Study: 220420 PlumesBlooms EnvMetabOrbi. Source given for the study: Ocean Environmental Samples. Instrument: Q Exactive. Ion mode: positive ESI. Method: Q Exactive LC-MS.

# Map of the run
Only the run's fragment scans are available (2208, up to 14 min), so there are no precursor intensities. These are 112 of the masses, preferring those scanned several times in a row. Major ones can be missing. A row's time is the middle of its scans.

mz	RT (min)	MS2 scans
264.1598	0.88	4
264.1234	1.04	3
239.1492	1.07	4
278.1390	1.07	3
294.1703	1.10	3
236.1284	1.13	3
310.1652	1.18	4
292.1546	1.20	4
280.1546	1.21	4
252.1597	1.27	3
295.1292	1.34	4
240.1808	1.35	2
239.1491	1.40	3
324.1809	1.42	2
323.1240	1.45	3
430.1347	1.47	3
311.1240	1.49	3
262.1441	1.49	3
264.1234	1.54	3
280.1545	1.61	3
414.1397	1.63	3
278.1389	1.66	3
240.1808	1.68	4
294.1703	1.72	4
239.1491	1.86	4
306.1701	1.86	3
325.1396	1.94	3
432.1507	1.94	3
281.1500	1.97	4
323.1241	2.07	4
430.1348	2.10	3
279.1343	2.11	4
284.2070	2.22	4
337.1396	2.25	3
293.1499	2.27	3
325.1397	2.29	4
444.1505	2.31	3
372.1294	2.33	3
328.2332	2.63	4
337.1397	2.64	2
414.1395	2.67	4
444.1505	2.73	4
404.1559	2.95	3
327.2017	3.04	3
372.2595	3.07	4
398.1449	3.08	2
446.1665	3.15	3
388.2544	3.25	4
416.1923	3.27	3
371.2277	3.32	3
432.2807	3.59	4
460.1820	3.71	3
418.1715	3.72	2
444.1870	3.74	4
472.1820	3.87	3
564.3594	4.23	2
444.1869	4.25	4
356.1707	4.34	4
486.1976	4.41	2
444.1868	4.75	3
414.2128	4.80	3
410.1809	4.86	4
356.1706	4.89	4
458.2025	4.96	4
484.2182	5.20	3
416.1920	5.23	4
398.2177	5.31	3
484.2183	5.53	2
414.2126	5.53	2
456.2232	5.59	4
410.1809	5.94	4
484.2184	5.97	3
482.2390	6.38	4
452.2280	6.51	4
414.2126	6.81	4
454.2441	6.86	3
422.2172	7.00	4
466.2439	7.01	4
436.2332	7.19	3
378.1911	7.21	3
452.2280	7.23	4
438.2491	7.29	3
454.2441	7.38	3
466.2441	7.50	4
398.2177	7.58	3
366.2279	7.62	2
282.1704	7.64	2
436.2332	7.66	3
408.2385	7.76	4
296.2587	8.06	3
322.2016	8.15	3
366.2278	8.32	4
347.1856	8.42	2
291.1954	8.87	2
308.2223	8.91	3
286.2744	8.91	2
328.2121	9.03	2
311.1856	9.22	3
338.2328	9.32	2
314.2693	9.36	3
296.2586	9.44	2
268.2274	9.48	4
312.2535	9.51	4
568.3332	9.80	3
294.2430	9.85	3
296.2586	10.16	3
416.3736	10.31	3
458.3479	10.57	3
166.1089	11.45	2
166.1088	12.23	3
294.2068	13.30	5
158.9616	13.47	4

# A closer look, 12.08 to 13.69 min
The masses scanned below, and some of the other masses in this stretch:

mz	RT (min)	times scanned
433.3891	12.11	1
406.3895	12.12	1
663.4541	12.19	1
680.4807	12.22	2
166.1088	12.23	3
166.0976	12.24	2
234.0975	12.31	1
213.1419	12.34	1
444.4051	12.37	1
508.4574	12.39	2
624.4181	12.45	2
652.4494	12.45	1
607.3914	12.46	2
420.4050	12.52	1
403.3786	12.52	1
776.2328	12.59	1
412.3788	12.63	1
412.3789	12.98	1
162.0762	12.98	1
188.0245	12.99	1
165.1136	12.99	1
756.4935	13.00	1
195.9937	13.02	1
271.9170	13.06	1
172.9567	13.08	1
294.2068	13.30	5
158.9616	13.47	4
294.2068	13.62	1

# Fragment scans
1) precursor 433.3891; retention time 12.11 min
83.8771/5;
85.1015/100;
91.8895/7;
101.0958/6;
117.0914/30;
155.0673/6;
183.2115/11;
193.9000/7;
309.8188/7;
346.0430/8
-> Ion C25H53O5+, likely [M+H]+ of C25H52O5; structure open. Likely class: Organooxygen compounds. This scan alone may not settle the call.
Ranked candidates for C25H52O5 [M+H]+: CCCCCCCCCCCCCOCC(C)OCC(C)OCC(C)OCC(C)O (in silico) (17%); something else (83%)
Assigned peaks: 85.1015 = C6H13+; 101.0958 = C6H13O+; 117.0914 = C6H13O2+; 183.2115 = C13H27+

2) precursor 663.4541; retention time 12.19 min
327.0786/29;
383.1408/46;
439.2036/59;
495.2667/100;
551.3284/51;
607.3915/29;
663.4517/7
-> Likely Tris(2,4-di-tert-butylphenyl)phosphate, CC(C)(C)c1ccc(OP(=O)(Oc2ccc(C(C)(C)C)cc2C(C)(C)C)Oc2ccc(C(C)(C)C)cc2C(C)(C)C)c(C(C)(C)C)c1 (C42H63O4P, [M+H]+).
Ranked candidates for C42H63O4P [M+H]+: Tris(2,4-di-tert-butylphenyl)phosphate, CC(C)(C)c1ccc(OP(=O)(Oc2ccc(C(C)(C)C)cc2C(C)(C)C)Oc2ccc(C(C)(C)C)cc2C(C)(C)C)c(C(C)(C)C)c1 (77%); tris(3,5-ditert-butylphenyl) phosphate, CC(C)(C)c1cc(OP(=O)(Oc2cc(C(C)(C)C)cc(C(C)(C)C)c2)Oc2cc(C(C)(C)C)cc(C(C)(C)C)c2)cc(C(C)(C)C)c1 (4%); something else (19%)
Assigned peaks: 327.0786 = C18H16O4P+; 383.1408 = C22H24O4P+; 439.2036 = C26H32O4P+; 495.2667 = C30H40O4P+; 551.3284 = C34H48O4P+; 607.3915 = C38H56O4P+ loss of C4H8; 663.4517 = C42H64O4P+ (precursor)

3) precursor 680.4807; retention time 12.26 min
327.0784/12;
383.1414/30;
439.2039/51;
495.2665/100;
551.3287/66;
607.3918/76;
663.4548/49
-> Appears at about the same time as scan 2, and the two masses fit one molecule, C42H63O4P, as [M+H]+ there and [M+NH4]+ here. Likely Tris(2,4-di-tert-butylphenyl)phosphate, CC(C)(C)c1ccc(OP(=O)(Oc2ccc(C(C)(C)C)cc2C(C)(C)C)Oc2ccc(C(C)(C)C)cc2C(C)(C)C)c(C(C)(C)C)c1 (C42H63O4P, [M+NH4]+).
Ranked candidates for C42H63O4P [M+NH4]+: Tris(2,4-di-tert-butylphenyl)phosphate, CC(C)(C)c1ccc(OP(=O)(Oc2ccc(C(C)(C)C)cc2C(C)(C)C)Oc2ccc(C(C)(C)C)cc2C(C)(C)C)c(C(C)(C)C)c1 (84%); something else (16%)
Assigned peaks: 327.0784 = C18H16O4P+; 383.1414 = C22H24O4P+; 439.2039 = C26H32O4P+; 495.2665 = C30H40O4P+; 551.3287 = C34H48O4P+; 607.3918 = C38H56O4P+ loss of C4H11N; 663.4548 = C42H64O4P+ loss of NH3

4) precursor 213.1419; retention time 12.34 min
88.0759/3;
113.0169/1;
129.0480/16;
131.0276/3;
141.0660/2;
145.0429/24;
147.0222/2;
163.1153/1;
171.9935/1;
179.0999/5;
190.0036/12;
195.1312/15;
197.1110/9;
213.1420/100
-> Neutral losses: H2O to 195.1312. No formula scored well. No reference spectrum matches.

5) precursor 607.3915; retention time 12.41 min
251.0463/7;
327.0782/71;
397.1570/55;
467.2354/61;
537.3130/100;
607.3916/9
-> Ion C38H56O4P+, likely [M+H]+ of C38H55O4P; structure open.
Ranked candidates for C38H55O4P [M+H]+: CCC(C)(C)c1ccc(OP(=O)(Oc2ccccc2)Oc2ccc(C(C)(C)CC)cc2C(C)(C)CC)c(C(C)(C)CC)c1 (in silico) (10%); CCC(C)(C)c1ccc(OP(=O)(Oc2ccc(C(C)(C)CC)cc2)Oc2ccc(C(C)(C)CC)cc2C(C)(C)CC)cc1 (in silico) (6%); something else (84%)
Assigned peaks: 251.0463 = C12H12O4P+; 327.0782 = C18H16O4P+; 397.1570 = C23H26O4P+; 467.2354 = C28H36O4P+; 537.3130 = C33H46O4P+ loss of C5H10; 607.3916 = C38H56O4P+ (precursor)

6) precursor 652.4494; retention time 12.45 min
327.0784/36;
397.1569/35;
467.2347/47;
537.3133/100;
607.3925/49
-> Neutral losses: C2H7N to 607.3925. Ranked ion formulas (unconfirmed): C40H63NO4P+ 0.24. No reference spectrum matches.

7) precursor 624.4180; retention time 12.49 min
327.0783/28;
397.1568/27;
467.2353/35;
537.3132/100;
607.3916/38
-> Comes out with scan 5, and the two masses fit one molecule, C38H55O4P, as [M+H]+ there and [M+NH4]+ here. The ion is then C38H59NO4P+.
Ranked candidates for C38H55O4P [M+NH4]+: CCC(C)(C)c1ccc(OP(=O)(Oc2ccccc2)Oc2ccc(C(C)(C)CC)cc2C(C)(C)CC)c(C(C)(C)CC)c1 (in silico) (12%); CCC(C)(C)c1ccc(OP(=O)(Oc2ccc(C(C)(C)CC)cc2)Oc2ccc(C(C)(C)CC)cc2C(C)(C)CC)cc1 (in silico) (3%); something else (85%)
Assigned peaks: 327.0783 = C18H16O4P+; 397.1568 = C23H26O4P+; 467.2353 = C28H36O4P+; 537.3132 = C33H46O4P+ loss of C5H13N; 607.3916 = C38H56O4P+ loss of NH3

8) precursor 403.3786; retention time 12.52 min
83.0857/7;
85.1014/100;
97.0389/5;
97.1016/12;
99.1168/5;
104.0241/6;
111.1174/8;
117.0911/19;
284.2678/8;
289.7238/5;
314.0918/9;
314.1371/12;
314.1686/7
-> Best ion formula, uncertain: C24H51O4+.
Assigned peaks: 83.0857 = C6H11+; 85.1014 = C6H13+; 97.1016 = C7H13+; 99.1168 = C7H15+; 111.1174 = C8H15+; 117.0911 = C6H13O2+

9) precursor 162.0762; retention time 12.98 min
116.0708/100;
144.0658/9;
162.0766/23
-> Ion C6H12NO4+, likely [M+H]+ of C6H11NO4; structure open.
Assigned peaks: 116.0708 = C5H10NO2+ loss of CH2O2; 144.0658 = C6H10NO3+ loss of H2O; 162.0766 = C6H12NO4+ (precursor)

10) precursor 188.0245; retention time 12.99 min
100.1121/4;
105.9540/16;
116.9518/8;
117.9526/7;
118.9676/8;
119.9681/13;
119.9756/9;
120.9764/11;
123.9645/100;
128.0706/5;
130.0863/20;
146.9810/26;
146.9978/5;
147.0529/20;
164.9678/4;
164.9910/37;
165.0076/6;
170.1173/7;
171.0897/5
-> Reads as iron adduct ion (FeC5H12N2O2+). This scan alone may not settle the call.

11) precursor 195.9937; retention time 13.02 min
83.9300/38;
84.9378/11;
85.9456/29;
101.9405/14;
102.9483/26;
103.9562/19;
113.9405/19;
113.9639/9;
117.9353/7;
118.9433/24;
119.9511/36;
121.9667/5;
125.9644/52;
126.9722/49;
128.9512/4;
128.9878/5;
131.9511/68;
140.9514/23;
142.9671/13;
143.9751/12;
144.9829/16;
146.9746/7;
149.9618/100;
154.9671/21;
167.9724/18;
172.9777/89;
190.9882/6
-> Reads as inorganic or metal-containing ion.

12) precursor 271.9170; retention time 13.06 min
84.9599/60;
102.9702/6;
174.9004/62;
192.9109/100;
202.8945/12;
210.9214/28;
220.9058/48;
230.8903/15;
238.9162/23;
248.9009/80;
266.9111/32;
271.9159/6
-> Reads as inorganic or metal-containing ion.

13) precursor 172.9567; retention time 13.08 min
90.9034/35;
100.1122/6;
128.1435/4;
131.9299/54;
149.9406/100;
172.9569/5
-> Reads as inorganic or metal-containing ion.

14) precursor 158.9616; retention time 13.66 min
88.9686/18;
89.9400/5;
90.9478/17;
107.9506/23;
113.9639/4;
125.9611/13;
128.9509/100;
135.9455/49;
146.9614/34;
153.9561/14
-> Reads as salt cluster ion.

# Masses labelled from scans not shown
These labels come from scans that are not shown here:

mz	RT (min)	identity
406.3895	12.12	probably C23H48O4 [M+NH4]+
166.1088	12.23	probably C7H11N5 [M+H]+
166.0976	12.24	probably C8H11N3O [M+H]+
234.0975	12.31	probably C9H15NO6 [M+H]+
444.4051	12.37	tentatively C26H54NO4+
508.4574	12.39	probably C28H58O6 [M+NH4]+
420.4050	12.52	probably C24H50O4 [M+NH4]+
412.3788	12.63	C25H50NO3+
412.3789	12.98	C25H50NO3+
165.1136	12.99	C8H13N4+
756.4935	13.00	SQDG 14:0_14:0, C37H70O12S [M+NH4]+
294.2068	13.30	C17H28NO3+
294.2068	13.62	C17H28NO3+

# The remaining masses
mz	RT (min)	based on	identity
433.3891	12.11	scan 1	probably C25H52O5 [M+H]+
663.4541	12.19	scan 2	likely Tris(2,4-di-tert-butylphenyl)phosphate, C42H63O4P [M+H]+, usually a lab contaminant
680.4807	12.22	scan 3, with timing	probably [M+NH4]+ of the molecule that gives 663.4541 (likely Tris(2,4-di-tert-butylphenyl)phosphate), usually a lab contaminant
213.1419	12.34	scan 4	no label
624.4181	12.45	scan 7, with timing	probably [M+NH4]+ of the molecule that gives 607.3914 (C38H55O4P)
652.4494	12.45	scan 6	no label
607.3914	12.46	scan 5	probably C38H55O4P [M+H]+
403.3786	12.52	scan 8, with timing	probably [M+H]+ of the molecule that gives 420.4050 (C24H50O4)
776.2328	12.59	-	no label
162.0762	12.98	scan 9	probably C6H11NO4 [M+H]+
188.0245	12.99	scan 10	probably an iron adduct ion
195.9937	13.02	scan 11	probably an inorganic or metal-containing ion
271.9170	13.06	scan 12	probably an inorganic or metal-containing ion
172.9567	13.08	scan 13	probably an inorganic or metal-containing ion
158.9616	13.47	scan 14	probably a salt cluster ion

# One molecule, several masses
- At 12.19 min, 2 masses probably come from one molecule, likely Tris(2,4-di-tert-butylphenyl)phosphate (C42H63O4P), usually a lab contaminant: 663.4541 [M+H]+ and 680.4807 [M+NH4]+.
- At 12.46 min, 2 masses probably come from one molecule, C38H55O4P: 607.3914 [M+H]+ and 624.4181 [M+NH4]+.
- At 12.52 min, 2 masses probably come from one molecule, C24H50O4: 420.4050 [M+NH4]+ and 403.3786 [M+H]+.